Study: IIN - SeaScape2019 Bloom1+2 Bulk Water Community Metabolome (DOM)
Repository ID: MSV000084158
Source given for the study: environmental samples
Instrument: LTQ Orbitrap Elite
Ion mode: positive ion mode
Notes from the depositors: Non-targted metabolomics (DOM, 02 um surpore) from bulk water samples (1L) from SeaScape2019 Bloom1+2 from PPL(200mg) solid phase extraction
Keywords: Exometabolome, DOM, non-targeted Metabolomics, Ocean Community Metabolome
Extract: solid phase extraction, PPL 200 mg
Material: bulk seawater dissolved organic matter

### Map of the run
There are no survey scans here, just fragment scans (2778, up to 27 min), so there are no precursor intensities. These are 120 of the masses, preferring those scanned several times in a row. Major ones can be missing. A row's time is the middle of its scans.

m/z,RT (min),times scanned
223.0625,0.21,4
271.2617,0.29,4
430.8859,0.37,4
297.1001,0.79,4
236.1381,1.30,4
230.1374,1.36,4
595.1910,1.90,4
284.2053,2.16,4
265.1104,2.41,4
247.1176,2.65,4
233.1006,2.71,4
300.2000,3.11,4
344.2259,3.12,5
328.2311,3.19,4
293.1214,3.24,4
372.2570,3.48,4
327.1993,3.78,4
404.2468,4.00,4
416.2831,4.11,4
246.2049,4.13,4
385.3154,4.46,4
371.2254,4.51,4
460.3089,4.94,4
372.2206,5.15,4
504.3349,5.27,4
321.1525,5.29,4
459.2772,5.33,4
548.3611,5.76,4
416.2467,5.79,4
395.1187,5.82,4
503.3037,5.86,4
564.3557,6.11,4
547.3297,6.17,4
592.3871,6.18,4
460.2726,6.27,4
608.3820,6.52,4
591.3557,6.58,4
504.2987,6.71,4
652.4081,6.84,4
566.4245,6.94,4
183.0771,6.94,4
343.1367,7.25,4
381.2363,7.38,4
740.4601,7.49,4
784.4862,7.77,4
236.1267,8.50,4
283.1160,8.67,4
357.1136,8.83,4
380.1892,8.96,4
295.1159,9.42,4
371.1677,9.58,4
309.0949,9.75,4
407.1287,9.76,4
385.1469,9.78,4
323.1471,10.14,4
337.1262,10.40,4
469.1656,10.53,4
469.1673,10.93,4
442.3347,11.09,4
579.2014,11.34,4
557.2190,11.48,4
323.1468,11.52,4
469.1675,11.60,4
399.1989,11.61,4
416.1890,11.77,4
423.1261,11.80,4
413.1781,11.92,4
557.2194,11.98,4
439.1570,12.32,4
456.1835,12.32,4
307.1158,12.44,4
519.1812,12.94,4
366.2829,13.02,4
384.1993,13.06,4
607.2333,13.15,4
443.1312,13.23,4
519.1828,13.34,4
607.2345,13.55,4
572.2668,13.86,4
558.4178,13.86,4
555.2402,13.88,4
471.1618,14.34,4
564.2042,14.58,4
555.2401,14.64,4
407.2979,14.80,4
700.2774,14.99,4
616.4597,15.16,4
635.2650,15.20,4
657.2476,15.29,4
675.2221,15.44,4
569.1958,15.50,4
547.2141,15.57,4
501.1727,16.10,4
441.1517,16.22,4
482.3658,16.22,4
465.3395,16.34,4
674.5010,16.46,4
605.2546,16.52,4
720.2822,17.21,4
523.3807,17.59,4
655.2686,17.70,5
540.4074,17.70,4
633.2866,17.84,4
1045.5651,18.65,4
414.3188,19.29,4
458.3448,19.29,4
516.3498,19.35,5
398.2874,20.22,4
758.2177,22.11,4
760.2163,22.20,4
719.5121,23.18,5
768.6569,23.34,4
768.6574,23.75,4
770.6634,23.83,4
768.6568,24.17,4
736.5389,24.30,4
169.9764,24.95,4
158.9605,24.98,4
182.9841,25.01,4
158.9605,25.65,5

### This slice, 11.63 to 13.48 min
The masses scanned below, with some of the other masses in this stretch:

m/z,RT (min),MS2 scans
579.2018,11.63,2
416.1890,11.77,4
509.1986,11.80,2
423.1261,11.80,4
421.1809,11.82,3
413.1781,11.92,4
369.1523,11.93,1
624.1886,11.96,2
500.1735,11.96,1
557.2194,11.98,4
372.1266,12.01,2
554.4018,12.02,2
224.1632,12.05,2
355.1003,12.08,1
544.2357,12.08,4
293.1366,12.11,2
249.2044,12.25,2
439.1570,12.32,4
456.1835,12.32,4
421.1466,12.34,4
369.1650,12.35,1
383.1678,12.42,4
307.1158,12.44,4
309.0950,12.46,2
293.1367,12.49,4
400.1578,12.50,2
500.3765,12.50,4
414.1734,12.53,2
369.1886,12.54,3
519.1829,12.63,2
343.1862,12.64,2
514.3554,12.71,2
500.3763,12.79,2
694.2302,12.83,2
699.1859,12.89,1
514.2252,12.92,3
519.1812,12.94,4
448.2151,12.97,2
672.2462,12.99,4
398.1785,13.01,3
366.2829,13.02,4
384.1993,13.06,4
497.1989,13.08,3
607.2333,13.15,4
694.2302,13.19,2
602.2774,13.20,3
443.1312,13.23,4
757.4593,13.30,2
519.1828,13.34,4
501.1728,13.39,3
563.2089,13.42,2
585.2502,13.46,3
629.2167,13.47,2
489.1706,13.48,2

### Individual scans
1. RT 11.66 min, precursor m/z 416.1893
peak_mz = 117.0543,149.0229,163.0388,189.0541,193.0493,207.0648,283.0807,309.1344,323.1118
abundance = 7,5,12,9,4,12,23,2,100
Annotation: C19H30NO9+; most likely C19H26O9 as [M+NH4]+. No structure assigned. Likely class: Benzene and substituted derivatives.
Peak assignments:
  323.1118 = C16H19O7+
  283.0807 = C13H15O7+
  207.0648 = C11H11O4+
  193.0493 = C10H9O4+
  189.0541 = C11H9O3+
  163.0388 = C9H7O3+
  149.0229 = C8H5O3+
  117.0543 = C5H9O3+

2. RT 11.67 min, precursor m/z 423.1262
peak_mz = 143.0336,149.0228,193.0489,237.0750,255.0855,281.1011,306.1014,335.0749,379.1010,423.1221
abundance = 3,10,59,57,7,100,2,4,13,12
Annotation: Best ion formula, uncertain: C20H23O10+.
Peak assignments:
  423.1221 = C20H23O10+ precursor
  379.1010 = C18H19O9+ (C2H4O lost)
  335.0749 = C16H15O8+ (C4H8O2 lost)
  281.1011 = C14H17O6+
  255.0855 = C12H15O6+
  237.0750 = C12H13O5+
  193.0489 = C10H9O4+
  149.0228 = C8H5O3+

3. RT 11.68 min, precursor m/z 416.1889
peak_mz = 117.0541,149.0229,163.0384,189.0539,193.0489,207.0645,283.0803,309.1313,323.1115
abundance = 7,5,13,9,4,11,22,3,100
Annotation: C19H30NO9+; most likely C19H26O9 as [M+NH4]+. No structure assigned. Likely class: Benzene and substituted derivatives.
Peak assignments:
  323.1115 = C16H19O7+
  283.0803 = C13H15O7+
  207.0645 = C11H11O4+
  189.0539 = C11H9O3+
  163.0384 = C9H7O3+
  149.0229 = C8H5O3+
  117.0541 = C5H9O3+

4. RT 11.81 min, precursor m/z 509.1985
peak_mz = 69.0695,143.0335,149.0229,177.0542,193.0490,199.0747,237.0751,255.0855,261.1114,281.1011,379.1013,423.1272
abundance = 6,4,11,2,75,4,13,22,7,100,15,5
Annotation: Ion formula C25H33O11+; adduct and structure open.
Peak assignments:
  423.1272 = C20H23O10+ (C5H10O lost)
  379.1013 = C18H19O9+
  281.1011 = C14H17O6+
  261.1114 = C15H17O4+
  255.0855 = C12H15O6+
  237.0751 = C12H13O5+
  193.0490 = C10H9O4+
  149.0229 = C8H5O3+
  69.0695 = C5H9+

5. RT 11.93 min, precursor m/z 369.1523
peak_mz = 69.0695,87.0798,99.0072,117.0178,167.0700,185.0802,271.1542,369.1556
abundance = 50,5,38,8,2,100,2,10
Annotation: Ion formula C18H25O8+; adduct and structure open.
Peak assignments:
  369.1556 = C18H25O8+ precursor
  185.0802 = C9H13O4+
  117.0178 = C4H5O4+
  99.0072 = C4H3O3+
  87.0798 = C5H11O+
  69.0695 = C5H9+

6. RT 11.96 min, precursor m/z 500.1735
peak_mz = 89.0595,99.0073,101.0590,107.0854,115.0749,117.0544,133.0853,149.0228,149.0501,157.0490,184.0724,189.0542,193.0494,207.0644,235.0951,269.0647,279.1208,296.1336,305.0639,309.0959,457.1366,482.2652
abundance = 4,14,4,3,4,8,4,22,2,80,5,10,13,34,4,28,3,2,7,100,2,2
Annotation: Tentative formulas, best first: C22H30NO12+ 0.90. The first would be C22H26O12 as [M+NH4]+. Under C22H30NO12+: assigned ions: 309.0959 C15H17O7+, 305.0639 C15H13O7+, 269.0647 C12H13O7+, 207.0644 C11H11O4+, 193.0494 C10H9O4+, 189.0542 C11H9O3+, 157.0490 C7H9O4+, 149.0228 C8H5O3+, 133.0853 C6H13O3+, 117.0544 C5H9O3+, 99.0073 C4H3O3+, 89.0595 C4H9O2+.

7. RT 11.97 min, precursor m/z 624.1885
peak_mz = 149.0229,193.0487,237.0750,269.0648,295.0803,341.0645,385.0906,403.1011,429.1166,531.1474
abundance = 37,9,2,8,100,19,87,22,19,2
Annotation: C28H34NO15+; most likely C28H30O15 as [M+NH4]+. No structure assigned.
Peak assignments:
  429.1166 = C22H21O9+
  403.1011 = C20H19O9+
  385.0906 = C20H17O8+
  341.0645 = C18H13O7+
  295.0803 = C14H15O7+
  269.0648 = C12H13O7+
  193.0487 = C10H9O4+
  149.0229 = C8H5O3+

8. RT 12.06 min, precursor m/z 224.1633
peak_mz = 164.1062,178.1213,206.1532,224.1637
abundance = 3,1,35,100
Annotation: C13H22NO2+; most likely C13H21NO2 as [M+H]+. No structure assigned.
Peak assignments:
  224.1637 = C13H22NO2+ precursor
  206.1532 = C13H20NO+ (H2O lost)
  164.1062 = C10H14NO+ (C3H8O lost)

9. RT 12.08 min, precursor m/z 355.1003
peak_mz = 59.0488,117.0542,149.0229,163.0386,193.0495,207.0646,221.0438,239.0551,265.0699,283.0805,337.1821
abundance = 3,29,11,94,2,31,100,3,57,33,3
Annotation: Ion formula C16H19O9+; adduct and structure open.
Peak assignments:
  283.0805 = C13H15O7+ (C3H4O2 lost)
  265.0699 = C13H13O6+ (C3H6O3 lost)
  221.0438 = C11H9O5+
  207.0646 = C11H11O4+
  163.0386 = C9H7O3+
  149.0229 = C8H5O3+
  117.0542 = C5H9O3+

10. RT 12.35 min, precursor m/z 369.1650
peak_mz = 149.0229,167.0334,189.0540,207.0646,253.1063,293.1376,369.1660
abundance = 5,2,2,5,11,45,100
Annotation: Tentative formulas, best first: C20H26NaO5+ 0.33.

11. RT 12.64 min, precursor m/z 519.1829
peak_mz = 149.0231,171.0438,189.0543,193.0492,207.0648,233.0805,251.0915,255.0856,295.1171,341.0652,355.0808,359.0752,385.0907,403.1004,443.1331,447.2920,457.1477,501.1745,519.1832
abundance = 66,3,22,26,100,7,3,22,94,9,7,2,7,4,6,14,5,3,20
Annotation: The ion is best explained as C26H31O11+.
Peak assignments:
  519.1832 = C26H31O11+ precursor
  457.1477 = C24H25O9+ (C2H6O2 lost)
  443.1331 = C23H23O9+ (C3H8O2 lost)
  385.0907 = C20H17O8+
  355.0808 = C19H15O7+
  341.0652 = C18H13O7+
  295.1171 = C15H19O6+
  255.0856 = C12H15O6+
  233.0805 = C13H13O4+
  207.0648 = C11H11O4+
  193.0492 = C10H9O4+
  189.0543 = C11H9O3+
  149.0231 = C8H5O3+

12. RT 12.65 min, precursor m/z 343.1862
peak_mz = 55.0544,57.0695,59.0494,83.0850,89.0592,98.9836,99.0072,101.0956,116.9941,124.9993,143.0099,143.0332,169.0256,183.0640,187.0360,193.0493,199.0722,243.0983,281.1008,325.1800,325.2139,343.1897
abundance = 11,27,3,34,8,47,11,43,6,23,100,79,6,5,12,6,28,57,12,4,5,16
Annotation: C14H32O7P+; most likely C14H31O7P as [M+H]+. No structure assigned.
Peak assignments:
  343.1897 = C14H32O7P+ precursor
  243.0983 = C8H20O6P+
  199.0722 = C6H16O5P+
  187.0360 = C4H12O6P+
  183.0640 = C9H11O4+
  169.0256 = C4H10O5P+
  143.0332 = C6H7O4+
  143.0099 = C2H8O5P+
  124.9993 = C2H6O4P+
  101.0956 = C6H13O+
  99.0072 = C4H3O3+
  98.9836 = H4O4P+
  89.0592 = C4H9O2+
  83.0850 = C6H11+
  57.0695 = C4H9+
  55.0544 = C4H7+

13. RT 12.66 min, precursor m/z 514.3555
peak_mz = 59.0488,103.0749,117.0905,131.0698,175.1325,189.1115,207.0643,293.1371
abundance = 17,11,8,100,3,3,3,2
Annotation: C24H52NO10+; most likely C24H48O10 as [M+NH4]+. No structure assigned.
Peak assignments:
  131.0698 = C6H11O3+
  117.0905 = C6H13O2+
  103.0749 = C5H11O2+
  59.0488 = C3H7O+
Candidates for C24H48O10 [M+NH4]+, with the chance of each:
  0.16 CC(O)COC(C)COC(C)COC(C)COC(C)COC(C)COC(C)COC(C)C(=O)O (in silico)
  0.08 CC(O)COC(C)COC(C)COC(C)C(=O)OC(C)COC(C)COC(C)COC(C)CO
  0.04 CC(O)COC(C)COC(C)COC(C)COC(C)COC(C)COC(C)COCCC(=O)O
  0.72 other

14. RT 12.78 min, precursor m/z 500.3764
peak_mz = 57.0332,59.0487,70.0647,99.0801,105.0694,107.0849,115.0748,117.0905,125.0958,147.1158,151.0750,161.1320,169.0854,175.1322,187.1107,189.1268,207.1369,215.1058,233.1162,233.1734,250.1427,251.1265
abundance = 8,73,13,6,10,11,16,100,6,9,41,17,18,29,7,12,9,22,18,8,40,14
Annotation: Ion formula C24H54NO9+; adduct and structure open.
Peak assignments:
  251.1265 = C14H19O4+
  250.1427 = C14H20NO3+
  233.1734 = C12H25O4+
  233.1162 = C14H17O3+
  215.1058 = C14H15O2+
  207.1369 = C13H19O2+
  189.1268 = C13H17O+
  187.1107 = C13H15O+
  175.1322 = C9H19O3+
  169.0854 = C9H13O3+
  161.1320 = C12H17+
  151.0750 = C9H11O2+
  147.1158 = C11H15+
  125.0958 = C8H13O+
  117.0905 = C6H13O2+
  115.0748 = C6H11O2+
  107.0849 = C8H11+
  105.0694 = C8H9+
  99.0801 = C6H11O+
  59.0487 = C3H7O+
  57.0332 = C3H5O+

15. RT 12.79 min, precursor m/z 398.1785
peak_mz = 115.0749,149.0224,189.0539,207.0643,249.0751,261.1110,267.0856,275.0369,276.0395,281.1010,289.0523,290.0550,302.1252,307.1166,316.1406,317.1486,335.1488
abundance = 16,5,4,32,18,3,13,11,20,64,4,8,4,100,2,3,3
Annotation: C19H28NO8+; most likely C19H24O8 as [M+NH4]+. No structure assigned.
Peak assignments:
  307.1166 = C16H19O6+ (C3H9NO2 lost)
  281.1010 = C14H17O6+
  267.0856 = C13H15O6+
  249.0751 = C13H13O5+
  207.0643 = C11H11O4+
  189.0539 = C11H9O3+
  149.0224 = C8H5O3+
  115.0749 = C6H11O2+

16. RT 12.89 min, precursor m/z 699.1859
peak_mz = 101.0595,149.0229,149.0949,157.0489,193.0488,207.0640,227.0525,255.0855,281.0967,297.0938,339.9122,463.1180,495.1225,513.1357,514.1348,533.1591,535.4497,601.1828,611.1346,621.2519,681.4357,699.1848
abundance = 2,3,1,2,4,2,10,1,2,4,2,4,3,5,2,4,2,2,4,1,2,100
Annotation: C32H36NaO16+; most likely C32H36O16 as [M+Na]+. No structure assigned.
Peak assignments:
  699.1848 = C32H36NaO16+ precursor
  611.1346 = C28H28NaO14+ (C4H8O2 lost)
  533.1591 = C24H30NaO12+
  495.1225 = C24H24NaO10+
  463.1180 = C20H24NaO11+
  297.0938 = C12H18NaO7+
  255.0855 = C12H15O6+
  227.0525 = C8H12NaO6+
  207.0640 = C11H11O4+
  193.0488 = C10H9O4+
  157.0489 = C7H9O4+
  149.0949 = C10H13O+
  149.0229 = C8H5O3+
  101.0595 = C5H9O2+
Candidates for C32H36O16 [M+Na]+, with the chance of each:
  0.07 O=C1COCC(=O)OCCOCCOC(=O)c2ccc(cc2)C(=O)OCCOCCOC(=O)c2ccc(cc2)C(=O)OCCOCCO1 (in silico)
  0.03 O=C1COCC(=O)OCCOCCOC(=O)c2ccccc2C(=O)OCCOCCOC(=O)c2ccccc2C(=O)OCCOCCO1 (in silico)
  0.03 O=C1COCC(=O)OCCOCCOC(=O)c2cccc(c2)C(=O)OCCOCCOC(=O)c2cccc(c2)C(=O)OCCOCCO1 (in silico)
  0.87 other

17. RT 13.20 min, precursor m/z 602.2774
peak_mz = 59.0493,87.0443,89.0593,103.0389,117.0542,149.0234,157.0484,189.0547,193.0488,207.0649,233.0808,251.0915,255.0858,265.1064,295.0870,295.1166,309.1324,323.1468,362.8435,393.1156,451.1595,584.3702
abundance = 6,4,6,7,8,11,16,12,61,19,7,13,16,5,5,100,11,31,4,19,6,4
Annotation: C28H44NO13+; most likely C28H40O13 as [M+NH4]+. No structure assigned.
Peak assignments:
  323.1468 = C17H23O6+
  309.1324 = C16H21O6+
  295.1166 = C15H19O6+
  265.1064 = C14H17O5+
  255.0858 = C12H15O6+
  233.0808 = C13H13O4+
  207.0649 = C11H11O4+
  193.0488 = C10H9O4+
  189.0547 = C11H9O3+
  157.0484 = C7H9O4+
  149.0234 = C8H5O3+
  117.0542 = C5H9O3+
  103.0389 = C4H7O3+
  89.0593 = C4H9O2+
  59.0493 = C3H7O+

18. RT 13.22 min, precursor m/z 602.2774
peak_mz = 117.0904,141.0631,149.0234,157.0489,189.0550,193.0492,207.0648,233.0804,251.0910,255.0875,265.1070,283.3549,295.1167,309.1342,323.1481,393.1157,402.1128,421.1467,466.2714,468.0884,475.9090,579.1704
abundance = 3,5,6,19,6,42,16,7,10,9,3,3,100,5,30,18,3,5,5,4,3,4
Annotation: C28H44NO13+; most likely C28H40O13 as [M+NH4]+. No structure assigned.
Peak assignments:
  323.1481 = C17H23O6+
  295.1167 = C15H19O6+
  251.0910 = C13H15O5+
  233.0804 = C13H13O4+
  207.0648 = C11H11O4+
  193.0492 = C10H9O4+
  157.0489 = C7H9O4+
  149.0234 = C8H5O3+

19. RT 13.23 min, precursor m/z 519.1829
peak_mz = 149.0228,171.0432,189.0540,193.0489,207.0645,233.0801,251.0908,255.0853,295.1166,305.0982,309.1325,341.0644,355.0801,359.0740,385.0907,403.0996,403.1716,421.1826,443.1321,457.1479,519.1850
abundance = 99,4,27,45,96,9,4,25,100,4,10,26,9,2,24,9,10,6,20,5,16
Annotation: Best ion formula, uncertain: C24H32NaO11+. Another ion of the same compound would help confirm this.
Peak assignments:
  519.1850 = C24H32NaO11+ precursor
  403.1716 = C20H28NaO7+
  403.0996 = C18H20NaO9+
  309.1325 = C16H21O6+
  295.1166 = C15H19O6+
  255.0853 = C12H15O6+
  233.0801 = C13H13O4+
  207.0645 = C11H11O4+
  193.0489 = C10H9O4+
  189.0540 = C11H9O3+
  149.0228 = C8H5O3+

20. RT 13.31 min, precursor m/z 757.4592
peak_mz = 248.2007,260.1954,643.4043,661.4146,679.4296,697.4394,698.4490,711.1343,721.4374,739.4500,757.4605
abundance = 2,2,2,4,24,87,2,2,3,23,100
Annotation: C42H65N2O10+; most likely C42H64N2O10 as [M+H]+. No structure assigned.
Peak assignments:
  757.4605 = C42H65N2O10+ precursor
  739.4500 = C42H63N2O9+ (H2O lost)
  697.4394 = C40H61N2O8+ (C2H4O2 lost)
  679.4296 = C40H59N2O7+ (C2H6O3 lost)
Candidates for C42H64N2O10 [M+H]+, with the chance of each:
  0.05 CNCCNCC1(O)C2OC(=O)C=C2C2C(CC3(O)C2(C)CCC2C3(O)CC3CC(C(C)C4CCCC4)CCC4C(O)CCC2(C=O)C34OC(C)=O)C1O (in silico)
  0.03 CNCCNCC1(O)C2OC(=O)C=C2C2C(CC3(OC(C)=O)C2(C)CCC2C3(O)CC3CC(C(C)C4CCCC4)CCC4C(O)CCC2(C=O)C34O)C1O (in silico)
  0.03 CNCCNCC1(O)C2OC(=O)C=C2C2C(CC3(O)C2(C)CCC2C3(O)CC3CC(C(C)C4CCCC4)CCC4C(OC(C)=O)CCC2(C=O)C34O)C1O (in silico)
  0.89 other

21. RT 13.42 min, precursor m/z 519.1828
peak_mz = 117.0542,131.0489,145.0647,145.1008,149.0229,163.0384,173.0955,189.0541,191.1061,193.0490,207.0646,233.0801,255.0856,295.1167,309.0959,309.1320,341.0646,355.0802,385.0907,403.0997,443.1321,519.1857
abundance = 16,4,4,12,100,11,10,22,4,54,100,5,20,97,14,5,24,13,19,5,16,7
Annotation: Best ion formula, uncertain: C26H31O11+.
Peak assignments:
  519.1857 = C26H31O11+ precursor
  443.1321 = C23H23O9+ (C3H8O2 lost)
  403.0997 = C20H19O9+
  385.0907 = C20H17O8+
  355.0802 = C19H15O7+
  341.0646 = C18H13O7+
  309.1320 = C16H21O6+
  309.0959 = C15H17O7+
  295.1167 = C15H19O6+
  255.0856 = C12H15O6+
  233.0801 = C13H13O4+
  207.0646 = C11H11O4+
  193.0490 = C10H9O4+
  189.0541 = C11H9O3+
  173.0955 = C12H13O+
  163.0384 = C9H7O3+
  149.0229 = C8H5O3+
  145.1008 = C11H13+
  145.0647 = C10H9O+
  131.0489 = C9H7O+
  117.0542 = C5H9O3+

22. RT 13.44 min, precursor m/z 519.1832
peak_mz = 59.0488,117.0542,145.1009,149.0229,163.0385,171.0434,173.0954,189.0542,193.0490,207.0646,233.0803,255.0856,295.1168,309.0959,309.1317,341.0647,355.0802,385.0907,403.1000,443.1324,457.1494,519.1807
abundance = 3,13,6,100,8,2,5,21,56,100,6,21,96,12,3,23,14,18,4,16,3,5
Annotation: Best ion formula, uncertain: C26H31O11+.
Peak assignments:
  519.1807 = C26H31O11+ precursor
  443.1324 = C23H23O9+ (C3H8O2 lost)
  403.1000 = C20H19O9+
  385.0907 = C20H17O8+
  355.0802 = C19H15O7+
  341.0647 = C18H13O7+
  309.0959 = C15H17O7+
  295.1168 = C15H19O6+
  255.0856 = C12H15O6+
  233.0803 = C13H13O4+
  207.0646 = C11H11O4+
  193.0490 = C10H9O4+
  189.0542 = C11H9O3+
  173.0954 = C12H13O+
  163.0385 = C9H7O3+
  149.0229 = C8H5O3+
  145.1009 = C11H13+
  117.0542 = C5H9O3+

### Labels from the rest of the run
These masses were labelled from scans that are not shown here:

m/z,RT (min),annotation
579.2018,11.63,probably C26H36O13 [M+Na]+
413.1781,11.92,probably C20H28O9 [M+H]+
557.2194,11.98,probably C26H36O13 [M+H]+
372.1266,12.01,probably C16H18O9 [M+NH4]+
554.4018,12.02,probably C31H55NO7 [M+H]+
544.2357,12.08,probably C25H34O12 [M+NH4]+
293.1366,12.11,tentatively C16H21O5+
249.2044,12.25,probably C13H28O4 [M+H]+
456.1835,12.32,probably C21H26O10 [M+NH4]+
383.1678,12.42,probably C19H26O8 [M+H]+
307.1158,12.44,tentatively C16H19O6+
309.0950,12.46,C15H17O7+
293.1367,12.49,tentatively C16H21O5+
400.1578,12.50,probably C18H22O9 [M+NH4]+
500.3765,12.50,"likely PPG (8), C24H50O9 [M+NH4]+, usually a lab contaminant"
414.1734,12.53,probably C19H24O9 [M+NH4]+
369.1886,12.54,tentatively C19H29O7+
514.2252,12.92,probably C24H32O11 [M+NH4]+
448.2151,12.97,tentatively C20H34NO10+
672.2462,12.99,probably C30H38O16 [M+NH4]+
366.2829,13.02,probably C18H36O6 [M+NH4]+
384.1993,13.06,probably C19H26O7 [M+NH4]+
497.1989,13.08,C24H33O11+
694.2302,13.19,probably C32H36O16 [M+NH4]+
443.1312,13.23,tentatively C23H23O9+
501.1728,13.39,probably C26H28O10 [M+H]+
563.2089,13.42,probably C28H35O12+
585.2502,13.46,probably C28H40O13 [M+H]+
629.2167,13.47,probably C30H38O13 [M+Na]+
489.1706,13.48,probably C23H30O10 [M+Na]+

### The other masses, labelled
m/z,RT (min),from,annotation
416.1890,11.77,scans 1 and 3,probably C19H26O9 [M+NH4]+
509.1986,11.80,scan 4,C25H33O11+
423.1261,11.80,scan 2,tentatively C20H23O10+
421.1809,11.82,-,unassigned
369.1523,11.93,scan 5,C18H25O8+
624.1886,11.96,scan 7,probably C28H30O15 [M+NH4]+
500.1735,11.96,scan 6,unassigned
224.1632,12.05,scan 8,probably C13H21NO2 [M+H]+
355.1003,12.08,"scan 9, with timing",probably [M+H]+ of the molecule that gives 372.1266 (C16H18O9)
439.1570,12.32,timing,probably [M+H]+ of the molecule that gives 456.1835 (C21H26O10)
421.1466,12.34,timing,probably [M+H-H2O]+ of the molecule that gives 456.1835 (C21H26O10)
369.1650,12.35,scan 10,unassigned
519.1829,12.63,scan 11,C26H31O11+
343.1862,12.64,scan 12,probably C14H31O7P [M+H]+
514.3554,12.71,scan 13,probably C24H48O10 [M+NH4]+
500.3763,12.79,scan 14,C24H54NO9+
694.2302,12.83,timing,probably [M+NH4]+ of the molecule that gives 699.1859 (C32H36O16)
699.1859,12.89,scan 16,probably C32H36O16 [M+Na]+
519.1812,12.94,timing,probably [M+Na]+ of the molecule that gives 514.2252 (C24H32O11)
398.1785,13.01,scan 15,probably C19H24O8 [M+NH4]+
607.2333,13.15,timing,probably [M+Na]+ of the molecule that gives 602.2774 (C28H40O13)
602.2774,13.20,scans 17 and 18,probably C28H40O13 [M+NH4]+
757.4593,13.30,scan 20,probably C42H64N2O10 [M+H]+
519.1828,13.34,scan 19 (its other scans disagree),tentatively C24H32NaO11+

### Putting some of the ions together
- At 12.01 min, 2 masses probably come from one molecule, C16H18O9: 372.1266 [M+NH4]+ and 355.1003 [M+H]+.
- At 12.32 min, 3 masses probably come from one molecule, C21H26O10: 456.1835 [M+NH4]+, 439.1570 [M+H]+ and 421.1466 [M+H-H2O]+.
- At 12.89 min, 2 masses probably come from one molecule, C32H36O16: 699.1859 [M+Na]+ and 694.2302 [M+NH4]+.
- At 12.92 min, 2 masses probably come from one molecule, C24H32O11: 514.2252 [M+NH4]+ and 519.1812 [M+Na]+.
- At 13.20 min, 2 masses probably come from one molecule, C28H40O13: 602.2774 [M+NH4]+ and 607.2333 [M+Na]+.